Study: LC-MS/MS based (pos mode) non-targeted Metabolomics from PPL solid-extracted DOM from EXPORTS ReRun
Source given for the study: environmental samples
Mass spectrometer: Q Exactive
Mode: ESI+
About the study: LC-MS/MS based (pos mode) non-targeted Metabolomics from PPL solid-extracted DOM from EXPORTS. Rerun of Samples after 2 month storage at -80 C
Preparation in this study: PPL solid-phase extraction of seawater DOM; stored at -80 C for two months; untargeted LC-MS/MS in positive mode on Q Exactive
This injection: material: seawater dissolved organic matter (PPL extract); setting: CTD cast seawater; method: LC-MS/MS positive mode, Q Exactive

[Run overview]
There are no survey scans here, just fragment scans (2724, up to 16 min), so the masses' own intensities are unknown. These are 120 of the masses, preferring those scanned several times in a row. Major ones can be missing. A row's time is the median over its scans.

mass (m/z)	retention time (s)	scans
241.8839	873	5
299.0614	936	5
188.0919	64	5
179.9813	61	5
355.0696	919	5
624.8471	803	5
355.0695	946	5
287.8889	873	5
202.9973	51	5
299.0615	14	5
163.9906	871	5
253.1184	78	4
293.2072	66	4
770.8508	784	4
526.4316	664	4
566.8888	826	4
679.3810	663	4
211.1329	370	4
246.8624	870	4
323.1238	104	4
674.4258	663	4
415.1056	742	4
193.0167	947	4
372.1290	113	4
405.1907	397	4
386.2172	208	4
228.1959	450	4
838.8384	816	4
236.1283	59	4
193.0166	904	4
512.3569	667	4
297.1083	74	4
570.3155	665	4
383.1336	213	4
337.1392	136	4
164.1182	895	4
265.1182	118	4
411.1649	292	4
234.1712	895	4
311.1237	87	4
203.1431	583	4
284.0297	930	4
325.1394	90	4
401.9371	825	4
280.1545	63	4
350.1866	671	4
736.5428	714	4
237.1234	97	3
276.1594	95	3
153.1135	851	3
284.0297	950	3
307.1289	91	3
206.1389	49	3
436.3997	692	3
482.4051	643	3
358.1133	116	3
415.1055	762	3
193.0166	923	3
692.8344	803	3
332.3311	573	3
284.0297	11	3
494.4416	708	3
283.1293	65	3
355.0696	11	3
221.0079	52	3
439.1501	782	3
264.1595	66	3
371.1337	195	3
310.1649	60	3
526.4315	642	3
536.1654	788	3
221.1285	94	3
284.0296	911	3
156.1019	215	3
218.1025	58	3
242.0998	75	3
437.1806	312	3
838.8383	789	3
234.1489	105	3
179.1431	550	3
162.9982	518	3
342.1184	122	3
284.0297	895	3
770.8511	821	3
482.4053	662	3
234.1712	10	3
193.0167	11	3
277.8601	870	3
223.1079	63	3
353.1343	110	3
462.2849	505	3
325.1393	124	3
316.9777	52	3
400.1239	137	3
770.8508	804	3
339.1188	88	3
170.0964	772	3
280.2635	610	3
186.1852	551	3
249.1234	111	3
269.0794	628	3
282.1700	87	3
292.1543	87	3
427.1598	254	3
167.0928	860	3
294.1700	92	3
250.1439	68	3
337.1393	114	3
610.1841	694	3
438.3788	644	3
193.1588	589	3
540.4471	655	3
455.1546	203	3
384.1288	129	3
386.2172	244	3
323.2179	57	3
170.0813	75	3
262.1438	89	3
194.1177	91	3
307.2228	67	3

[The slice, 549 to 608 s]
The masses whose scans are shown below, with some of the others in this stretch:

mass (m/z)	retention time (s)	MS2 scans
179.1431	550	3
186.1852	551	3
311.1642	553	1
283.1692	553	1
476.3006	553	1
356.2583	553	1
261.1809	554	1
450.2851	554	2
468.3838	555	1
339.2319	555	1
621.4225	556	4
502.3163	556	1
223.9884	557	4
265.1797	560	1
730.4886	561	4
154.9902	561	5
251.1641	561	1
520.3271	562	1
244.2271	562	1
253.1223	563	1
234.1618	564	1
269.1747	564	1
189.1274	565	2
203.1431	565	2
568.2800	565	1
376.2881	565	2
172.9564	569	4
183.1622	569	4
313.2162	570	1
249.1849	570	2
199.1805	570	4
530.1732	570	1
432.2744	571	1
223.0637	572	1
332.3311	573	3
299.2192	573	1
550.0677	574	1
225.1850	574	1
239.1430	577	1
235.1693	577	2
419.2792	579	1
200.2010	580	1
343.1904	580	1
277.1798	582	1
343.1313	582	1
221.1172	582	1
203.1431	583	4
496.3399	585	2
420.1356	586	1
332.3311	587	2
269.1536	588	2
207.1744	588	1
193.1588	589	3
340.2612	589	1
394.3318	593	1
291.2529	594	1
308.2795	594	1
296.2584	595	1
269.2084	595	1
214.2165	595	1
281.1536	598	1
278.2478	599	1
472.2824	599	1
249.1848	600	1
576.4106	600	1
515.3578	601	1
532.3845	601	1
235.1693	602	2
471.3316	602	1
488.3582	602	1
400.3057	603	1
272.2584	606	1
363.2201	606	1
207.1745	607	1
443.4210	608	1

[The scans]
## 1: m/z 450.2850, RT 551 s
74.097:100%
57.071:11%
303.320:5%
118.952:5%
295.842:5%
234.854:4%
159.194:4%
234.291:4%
Tentative composition C25H40NO6+. A better scan would help confirm this. Estimated probability 0.70.
Peak formulas, by exact mass: 74.097 C4H12N+ | 57.071 C4H9+

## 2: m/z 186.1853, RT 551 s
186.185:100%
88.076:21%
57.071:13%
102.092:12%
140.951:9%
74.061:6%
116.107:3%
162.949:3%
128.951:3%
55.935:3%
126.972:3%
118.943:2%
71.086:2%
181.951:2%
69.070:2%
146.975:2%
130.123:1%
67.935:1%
Likely undecanamide, CCCCCCCCCCC(N)=O or a close isomer (C11H23NO, [M+H]+). Estimated probability 0.70. Likely class: Fatty Acyls.
Peak formulas, by exact mass: 186.185 C11H24NO+ precursor | 130.123 C7H16NO+ loss of C4H8 | 116.107 C6H14NO+ loss of C5H10 | 102.092 C5H12NO+ loss of C6H12 | 88.076 C4H10NO+ loss of C7H14 | 74.061 C3H8NO+ | 71.086 C5H11+ | 69.070 C5H9+ | 57.071 C4H9+

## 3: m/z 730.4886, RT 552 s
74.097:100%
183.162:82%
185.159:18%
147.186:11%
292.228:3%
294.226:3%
Formula candidates: C42H68NO9+, score 0.58. The first would be C42H67NO9 as [M+H]+. Low-mass fragments fit 74.097 C4H12N+.

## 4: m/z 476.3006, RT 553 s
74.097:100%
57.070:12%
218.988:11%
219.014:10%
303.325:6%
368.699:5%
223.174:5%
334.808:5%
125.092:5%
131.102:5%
Tentative composition C27H42NO6+. A better scan would help confirm this. Estimated probability 0.77.
Peak formulas, by exact mass: 57.070 C4H9+

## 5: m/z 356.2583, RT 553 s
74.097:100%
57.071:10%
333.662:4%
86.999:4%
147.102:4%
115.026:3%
Tentative composition C23H34NO2+. Estimated probability 0.65.
Peak formulas, by exact mass: 74.097 C4H12N+ | 57.071 C4H9+

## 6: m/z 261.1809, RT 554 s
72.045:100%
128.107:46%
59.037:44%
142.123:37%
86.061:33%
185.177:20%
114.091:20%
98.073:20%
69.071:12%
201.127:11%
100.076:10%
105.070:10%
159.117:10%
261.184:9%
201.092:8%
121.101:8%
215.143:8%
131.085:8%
Likely formula C12H24N2O4 ([M+H]+, ion C12H25N2O4+). Estimated probability 0.88.
Peak formulas, by exact mass: 261.184 C12H25N2O4+ precursor | 142.123 C8H16NO+ | 131.085 C10H11+ | 128.107 C7H14NO+ | 121.101 C9H13+ | 114.091 C6H12NO+ | 105.070 C8H9+ | 100.076 C5H10NO+ | 86.061 C4H8NO+ | 72.045 C3H6NO+ | 69.071 C5H9+

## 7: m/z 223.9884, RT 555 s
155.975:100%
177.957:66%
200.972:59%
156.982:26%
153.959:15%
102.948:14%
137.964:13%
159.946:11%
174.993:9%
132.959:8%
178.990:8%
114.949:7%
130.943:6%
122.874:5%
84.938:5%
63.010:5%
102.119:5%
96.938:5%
Reads as inorganic or metal-containing ion. Estimated probability 0.80.

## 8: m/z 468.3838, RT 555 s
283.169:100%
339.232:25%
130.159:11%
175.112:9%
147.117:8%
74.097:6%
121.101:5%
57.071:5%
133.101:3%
Formula only (level 4): C31H49NO2, [M+H]+.
Peak formulas, by exact mass: 339.232 C23H31O2+ | 283.169 C19H23O2+ | 175.112 C12H15O+ | 147.117 C11H15+ | 130.159 C8H20N+ | 121.101 C9H13+ | 74.097 C4H12N+ | 57.071 C4H9+

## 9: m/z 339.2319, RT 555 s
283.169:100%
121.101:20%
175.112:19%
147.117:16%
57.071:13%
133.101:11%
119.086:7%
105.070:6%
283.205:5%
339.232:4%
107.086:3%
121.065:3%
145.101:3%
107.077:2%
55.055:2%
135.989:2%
Composition C23H31O2+; not identified further. Estimated probability 0.92.
Peak formulas, by exact mass: 339.232 C23H31O2+ precursor | 283.169 C19H23O2+ loss of C4H8 | 175.112 C12H15O+ | 147.117 C11H15+ | 133.101 C10H13+ | 121.101 C9H13+ | 119.086 C9H11+ | 105.070 C8H9+ | 57.071 C4H9+

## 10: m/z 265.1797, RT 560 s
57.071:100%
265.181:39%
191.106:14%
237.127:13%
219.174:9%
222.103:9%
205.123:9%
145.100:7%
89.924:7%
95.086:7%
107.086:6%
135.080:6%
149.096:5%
Likely formula C16H24O3 ([M+H]+, ion C16H25O3+). Estimated probability 0.90.
Peak formulas, by exact mass: 265.181 C16H25O3+ precursor | 219.174 C15H23O+ loss of CH2O2 | 205.123 C13H17O2+ loss of C3H8O | 191.106 C12H15O2+ loss of C4H10O | 149.096 C10H13O+ | 135.080 C9H11O+ | 107.086 C8H11+ | 95.086 C7H11+ | 57.071 C4H9+
Candidates for C16H24O3 [M+H]+, with the chance of each: 2-(3,5-ditert-butyl-4-hydroxyphenyl)acetic acid, CC(C)(C)c1cc(CC(=O)O)cc(C(C)(C)C)c1O, p=0.13 | 1-(3,5-ditert-butyl-4-hydroxyphenyl)-2-hydroxyethanone, CC(C)(C)c1cc(C(=O)CO)cc(C(C)(C)C)c1O (in silico), p=0.03 | not listed, p=0.84

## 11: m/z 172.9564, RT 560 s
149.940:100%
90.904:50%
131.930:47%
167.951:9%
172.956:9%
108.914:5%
Reads as inorganic or metal-containing ion. Estimated probability 0.80.

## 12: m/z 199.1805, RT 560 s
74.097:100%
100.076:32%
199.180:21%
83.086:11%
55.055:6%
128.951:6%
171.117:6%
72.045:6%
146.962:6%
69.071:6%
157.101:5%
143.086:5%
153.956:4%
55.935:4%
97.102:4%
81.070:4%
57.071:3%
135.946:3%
Tentatively 3-cyclohexyl-1,1-diethylurea, CCN(CC)C(=O)NC1CCCCC1 or a related isomer (C11H22N2O, [M+H]+). Estimated probability 0.50. Likely class: Organic carbonic acids and derivatives.
Peak formulas, by exact mass: 199.180 C11H23N2O+ precursor | 100.076 C5H10NO+ loss of C6H13N | 83.086 C6H11+ | 74.097 C4H12N+ | 72.045 C3H6NO+ | 69.071 C5H9+ | 55.055 C4H7+
Candidates for C11H22N2O [M+H]+, with the chance of each: 3-cyclohexyl-1,1-diethylurea, CCN(CC)C(=O)NC1CCCCC1, p=0.41 | not listed, p=0.59

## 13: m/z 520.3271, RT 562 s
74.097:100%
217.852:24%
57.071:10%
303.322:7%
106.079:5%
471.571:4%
Formula candidates: C29H46NO7+, score 0.28. Low-mass fragments fit 74.097 C4H12N+, 57.071 C4H9+.

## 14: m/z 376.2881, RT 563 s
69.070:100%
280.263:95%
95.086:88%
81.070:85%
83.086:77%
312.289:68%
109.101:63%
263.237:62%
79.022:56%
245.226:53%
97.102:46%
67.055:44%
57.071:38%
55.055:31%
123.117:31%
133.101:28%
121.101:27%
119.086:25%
Formula candidates: C20H42NO3S+, score 0.56. The first would be C20H41NO3S as [M+H]+. Assuming C20H42NO3S+: assigned product ions: 280.263 C18H34NO+, 263.237 C18H31O+, 245.226 C18H29+, 133.101 C10H13+, 123.117 C9H15+, 121.101 C9H13+, 119.086 C9H11+, 109.101 C8H13+, 97.102 C7H13+, 95.086 C7H11+, 83.086 C6H11+, 81.070 C6H9+, 79.022 C2H7OS+, 69.070 C5H9+, 67.055 C5H7+, 57.071 C4H9+, 55.055 C4H7+.

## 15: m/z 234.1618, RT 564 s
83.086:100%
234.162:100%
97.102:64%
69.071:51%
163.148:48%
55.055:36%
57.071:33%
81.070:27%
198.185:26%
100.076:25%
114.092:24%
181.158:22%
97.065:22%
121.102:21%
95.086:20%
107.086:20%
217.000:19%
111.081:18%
Tentative composition C12H25ClNO+. Estimated probability 0.54.
Peak formulas, by exact mass: 234.162 C12H25ClNO+ precursor | 198.185 C12H24NO+ loss of HCl | 121.102 C9H13+ | 114.092 C6H12NO+ | 111.081 C7H11O+ | 107.086 C8H11+ | 100.076 C5H10NO+ | 97.102 C7H13+ | 97.065 C6H9O+ | 95.086 C7H11+ | 83.086 C6H11+ | 81.070 C6H9+ | 69.071 C5H9+ | 57.071 C4H9+ | 55.055 C4H7+
Candidates for C12H24ClNO [M+H]+, with the chance of each: 12-chlorododecanamide, NC(=O)CCCCCCCCCCCCl, p=0.37 | not listed, p=0.63

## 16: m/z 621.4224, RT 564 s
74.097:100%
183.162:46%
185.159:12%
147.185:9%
Formula candidates: C33H57N4O7+, score 0.09. Low-mass fragments fit 74.097 C4H12N+.

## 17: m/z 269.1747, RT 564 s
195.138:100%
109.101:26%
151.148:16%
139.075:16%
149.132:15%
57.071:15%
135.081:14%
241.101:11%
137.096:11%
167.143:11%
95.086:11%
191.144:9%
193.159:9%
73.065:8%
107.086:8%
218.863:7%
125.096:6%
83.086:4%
Likely formula C15H24O4 ([M+H]+, ion C15H25O4+). Estimated probability 0.89.
Peak formulas, by exact mass: 195.138 C12H19O2+ loss of C3H6O2 | 193.159 C13H21O+ loss of C2H4O3 | 191.144 C13H19O+ loss of C2H6O3 | 167.143 C11H19O+ | 151.148 C11H19+ | 149.132 C11H17+ | 139.075 C8H11O2+ | 137.096 C9H13O+ | 135.081 C9H11O+ | 125.096 C8H13O+ | 109.101 C8H13+ | 107.086 C8H11+ | 95.086 C7H11+ | 83.086 C6H11+ | 73.065 C4H9O+ | 57.071 C4H9+

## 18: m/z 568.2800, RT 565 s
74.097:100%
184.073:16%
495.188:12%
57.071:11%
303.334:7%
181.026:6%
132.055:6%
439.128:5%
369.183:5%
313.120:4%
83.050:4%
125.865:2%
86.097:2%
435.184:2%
Low-mass fragments fit 74.097 C4H12N+, 57.071 C4H9+.

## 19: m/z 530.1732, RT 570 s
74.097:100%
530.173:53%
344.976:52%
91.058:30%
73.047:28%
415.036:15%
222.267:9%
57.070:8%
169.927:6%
Low-mass fragments fit 74.097 C4H12N+, 57.070 C4H9+.

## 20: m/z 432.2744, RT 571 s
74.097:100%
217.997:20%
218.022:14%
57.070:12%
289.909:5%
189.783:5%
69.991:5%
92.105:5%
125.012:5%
Low-mass fragments fit 74.097 C4H12N+, 57.070 C4H9+.

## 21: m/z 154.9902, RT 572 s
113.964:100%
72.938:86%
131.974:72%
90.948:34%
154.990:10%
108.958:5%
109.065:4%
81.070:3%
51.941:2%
Reads as inorganic or metal-containing ion. Estimated probability 0.80.

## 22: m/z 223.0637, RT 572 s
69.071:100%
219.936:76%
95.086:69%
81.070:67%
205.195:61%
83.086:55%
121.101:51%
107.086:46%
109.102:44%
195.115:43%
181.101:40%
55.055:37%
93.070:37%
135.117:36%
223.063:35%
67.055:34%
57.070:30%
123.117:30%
Low-mass fragments fit 107.086 C8H11+, 95.086 C7H11+, 93.070 C7H9+, 83.086 C6H11+, 81.070 C6H9+, 67.055 C5H7+, 57.070 C4H9+.

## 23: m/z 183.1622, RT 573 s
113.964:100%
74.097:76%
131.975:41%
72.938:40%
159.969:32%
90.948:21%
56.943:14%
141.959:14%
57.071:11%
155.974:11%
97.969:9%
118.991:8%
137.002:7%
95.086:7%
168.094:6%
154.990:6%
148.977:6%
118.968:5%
Low-mass fragments fit 74.097 C4H12N+.

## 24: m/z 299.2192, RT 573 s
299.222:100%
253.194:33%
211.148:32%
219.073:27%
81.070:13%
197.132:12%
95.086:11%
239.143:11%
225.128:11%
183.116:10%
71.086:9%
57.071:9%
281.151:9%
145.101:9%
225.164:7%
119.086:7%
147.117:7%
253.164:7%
Composition C15H32NaO4+; not identified further. Another ion of the same compound would help confirm this.

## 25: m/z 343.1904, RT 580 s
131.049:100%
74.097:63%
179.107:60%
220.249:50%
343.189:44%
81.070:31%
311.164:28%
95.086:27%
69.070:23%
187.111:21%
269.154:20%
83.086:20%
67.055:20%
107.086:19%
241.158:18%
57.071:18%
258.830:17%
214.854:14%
Tentative composition C21H27O4+. Estimated probability 0.77.
Peak formulas, by exact mass: 343.189 C21H27O4+ precursor | 311.164 C20H23O3+ loss of CH4O | 269.154 C18H21O2+ loss of C3H6O2 | 187.111 C13H15O+ | 179.107 C11H15O2+ | 131.049 C9H7O+ | 107.086 C8H11+ | 95.086 C7H11+ | 83.086 C6H11+ | 81.070 C6H9+ | 69.070 C5H9+ | 67.055 C5H7+ | 57.071 C4H9+

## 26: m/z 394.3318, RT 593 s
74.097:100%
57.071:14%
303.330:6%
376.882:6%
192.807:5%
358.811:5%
Composition C24H44NO3+; not identified further. Estimated probability 0.98.
Peak formulas, by exact mass: 74.097 C4H12N+ | 57.071 C4H9+

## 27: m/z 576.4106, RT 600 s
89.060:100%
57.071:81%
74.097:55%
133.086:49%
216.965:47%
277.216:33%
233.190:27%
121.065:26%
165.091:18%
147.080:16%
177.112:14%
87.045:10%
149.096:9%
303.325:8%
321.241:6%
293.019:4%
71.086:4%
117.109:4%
Composition C30H58NO9+; not identified further. Estimated probability 1.00.
Peak formulas, by exact mass: 233.190 C16H25O+ | 177.112 C8H17O4+ | 165.091 C10H13O2+ | 149.096 C10H13O+ | 147.080 C10H11O+ | 133.086 C6H13O3+ | 121.065 C8H9O+ | 89.060 C4H9O2+ | 87.045 C4H7O2+ | 71.086 C5H11+ | 57.071 C4H9+

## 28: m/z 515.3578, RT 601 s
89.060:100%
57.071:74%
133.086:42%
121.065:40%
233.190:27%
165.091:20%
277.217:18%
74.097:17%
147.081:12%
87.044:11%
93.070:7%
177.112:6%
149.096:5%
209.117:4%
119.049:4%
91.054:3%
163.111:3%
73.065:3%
[M+H]+ of C28H50O8, probably CC(C)(C)CC(C)(C)c1ccc(OCCOCCOCCOCCOCCOCCOCCO)cc1. Estimated probability 0.72. Likely class: Benzene and substituted derivatives.
Peak formulas, by exact mass: 277.217 C18H29O2+ (*CCOCCOc1ccc(C(C)(C)CC(C)(C)C)cc1) | 233.190 C16H25O+ (*CCOc1ccc(C(C)(C)CC(C)(C)C)cc1) | 165.091 C10H13O2+ | 149.096 C10H13O+ | 147.081 C10H11O+ | 121.065 C8H9O+ | 93.070 C7H9+ | 87.044 C4H7O2+ | 57.071 C4H9+ (*C(C)(C)C)
Candidates for C28H50O8 [M+H]+, with the chance of each: CC(C)(C)CC(C)(C)c1ccc(OCCOCCOCCOCCOCCOCCOCCO)cc1, p=0.72 | not listed, p=0.28

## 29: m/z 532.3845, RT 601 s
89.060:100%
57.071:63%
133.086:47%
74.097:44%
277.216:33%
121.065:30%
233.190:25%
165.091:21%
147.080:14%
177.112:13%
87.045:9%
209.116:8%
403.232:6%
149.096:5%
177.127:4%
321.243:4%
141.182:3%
Elutes with scan 28, and together they fit one molecule, C28H50O8, as [M+H]+ there and [M+NH4]+ here. So this ion is probably C28H54NO8+.
Peak formulas, by exact mass: 277.216 C18H29O2+ | 233.190 C16H25O+ | 165.091 C10H13O2+ | 149.096 C10H13O+ | 147.080 C10H11O+ | 121.065 C8H9O+ | 87.045 C4H7O2+ | 57.071 C4H9+

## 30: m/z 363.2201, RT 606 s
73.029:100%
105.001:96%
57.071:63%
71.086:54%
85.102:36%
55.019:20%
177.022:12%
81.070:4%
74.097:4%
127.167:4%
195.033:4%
Tentative composition C18H35O5S+. Estimated probability 0.80.
Peak formulas, by exact mass: 177.022 C6H9O4S+ | 105.001 C3H5O2S+ | 85.102 C6H13+ | 81.070 C6H9+ | 73.029 C3H5O2+ | 71.086 C5H11+ | 57.071 C4H9+ | 55.019 C3H3O+
Candidates for C18H34O5S [M+H]+, with the chance of each: CCCCCCCCCCCCOC(=O)CCS(=O)CCC(=O)O (in silico), p=0.17 | not listed, p=0.83

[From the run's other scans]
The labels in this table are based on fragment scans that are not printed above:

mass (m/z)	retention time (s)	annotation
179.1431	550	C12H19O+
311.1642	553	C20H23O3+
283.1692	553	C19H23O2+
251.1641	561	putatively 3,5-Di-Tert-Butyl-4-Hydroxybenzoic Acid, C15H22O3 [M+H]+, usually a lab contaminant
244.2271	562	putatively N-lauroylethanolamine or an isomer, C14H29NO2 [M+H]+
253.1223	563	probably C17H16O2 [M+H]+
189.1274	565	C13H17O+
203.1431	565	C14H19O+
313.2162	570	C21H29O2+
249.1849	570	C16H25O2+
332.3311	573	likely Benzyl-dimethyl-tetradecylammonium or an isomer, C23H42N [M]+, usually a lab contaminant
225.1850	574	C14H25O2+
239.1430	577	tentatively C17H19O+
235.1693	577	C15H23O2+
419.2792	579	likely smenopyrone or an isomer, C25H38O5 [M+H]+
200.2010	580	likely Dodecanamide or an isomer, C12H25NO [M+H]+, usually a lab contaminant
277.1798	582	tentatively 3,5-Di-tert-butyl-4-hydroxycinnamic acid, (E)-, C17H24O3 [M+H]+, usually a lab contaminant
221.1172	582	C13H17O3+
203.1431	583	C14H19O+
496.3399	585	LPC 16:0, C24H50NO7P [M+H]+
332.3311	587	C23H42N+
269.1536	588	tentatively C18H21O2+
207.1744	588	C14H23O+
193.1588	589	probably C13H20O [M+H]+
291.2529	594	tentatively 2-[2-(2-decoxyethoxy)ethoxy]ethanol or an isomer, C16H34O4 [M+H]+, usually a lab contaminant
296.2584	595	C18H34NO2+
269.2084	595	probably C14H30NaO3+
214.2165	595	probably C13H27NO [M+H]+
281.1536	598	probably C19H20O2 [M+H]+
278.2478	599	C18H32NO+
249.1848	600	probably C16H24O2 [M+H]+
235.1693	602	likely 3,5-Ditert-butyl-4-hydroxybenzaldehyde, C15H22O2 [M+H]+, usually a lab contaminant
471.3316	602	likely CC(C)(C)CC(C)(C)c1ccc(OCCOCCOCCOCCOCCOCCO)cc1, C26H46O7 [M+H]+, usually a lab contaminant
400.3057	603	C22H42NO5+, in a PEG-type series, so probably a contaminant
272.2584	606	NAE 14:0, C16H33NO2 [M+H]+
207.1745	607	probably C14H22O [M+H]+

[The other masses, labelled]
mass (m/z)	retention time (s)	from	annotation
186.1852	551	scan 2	likely undecanamide or an isomer, C11H23NO [M+H]+
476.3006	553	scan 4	tentatively C27H42NO6+
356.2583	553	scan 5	tentatively C23H34NO2+
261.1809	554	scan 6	probably C12H24N2O4 [M+H]+
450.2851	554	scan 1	tentatively C25H40NO6+
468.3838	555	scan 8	probably C31H49NO2 [M+H]+
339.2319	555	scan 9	C23H31O2+
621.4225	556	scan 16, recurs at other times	unknown (perhaps background, or a peak's tail)
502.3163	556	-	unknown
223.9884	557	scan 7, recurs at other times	probably an inorganic or metal-containing ion (perhaps background, or a peak's tail)
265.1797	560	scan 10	probably C16H24O3 [M+H]+
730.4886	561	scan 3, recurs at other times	unknown (perhaps background, or a peak's tail)
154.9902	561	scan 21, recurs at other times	probably an inorganic or metal-containing ion (perhaps background, or a peak's tail)
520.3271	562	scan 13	unknown
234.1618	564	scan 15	tentatively C12H25ClNO+
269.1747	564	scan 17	probably C15H24O4 [M+H]+
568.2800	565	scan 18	unknown
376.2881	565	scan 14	unknown
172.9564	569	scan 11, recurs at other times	probably an inorganic or metal-containing ion (perhaps background, or a peak's tail)
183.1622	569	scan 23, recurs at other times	unknown (perhaps background, or a peak's tail)
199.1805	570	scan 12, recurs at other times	tentatively 3-cyclohexyl-1,1-diethylurea or an isomer, C11H22N2O [M+H]+ (perhaps background, or a peak's tail)
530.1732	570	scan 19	unknown
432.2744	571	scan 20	unknown
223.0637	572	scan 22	unknown
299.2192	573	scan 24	probably C15H32NaO4+
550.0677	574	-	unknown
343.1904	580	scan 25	tentatively C21H27O4+
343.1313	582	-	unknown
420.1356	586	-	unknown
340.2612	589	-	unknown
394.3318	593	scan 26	C24H44NO3+
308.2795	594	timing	probably [M+NH4]+ of the molecule that gives 291.2529 (tentatively 2-[2-(2-decoxyethoxy)ethoxy]ethanol or an isomer), usually a lab contaminant
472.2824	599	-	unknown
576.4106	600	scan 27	C30H58NO9+, in a PEG-type series, so probably a contaminant
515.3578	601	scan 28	likely CC(C)(C)CC(C)(C)c1ccc(OCCOCCOCCOCCOCCOCCOCCO)cc1, C28H50O8 [M+H]+, usually a lab contaminant
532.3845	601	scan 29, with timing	probably [M+NH4]+ of the molecule that gives 515.3578 (C28H50O8), usually a lab contaminant
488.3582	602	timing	probably [M+NH4]+ of the molecule that gives 471.3316 (C26H46O7), usually a lab contaminant
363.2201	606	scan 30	tentatively C18H35O5S+
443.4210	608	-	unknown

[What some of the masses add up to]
- At 594 s, 2 masses probably come from one molecule, tentatively 2-[2-(2-decoxyethoxy)ethoxy]ethanol or an isomer (C16H34O4), usually a lab contaminant: 291.2529 [M+H]+ and 308.2795 [M+NH4]+.
- At 601 s, 2 masses probably come from one molecule, likely CC(C)(C)CC(C)(C)c1ccc(OCCOCCOCCOCCOCCOCCOCCO)cc1 (C28H50O8), usually a lab contaminant: 515.3578 [M+H]+ and 532.3845 [M+NH4]+.
- At 602 s, 2 masses probably come from one molecule, likely CC(C)(C)CC(C)(C)c1ccc(OCCOCCOCCOCCOCCOCCO)cc1 (C26H46O7), usually a lab contaminant: 471.3316 [M+H]+ and 488.3582 [M+NH4]+.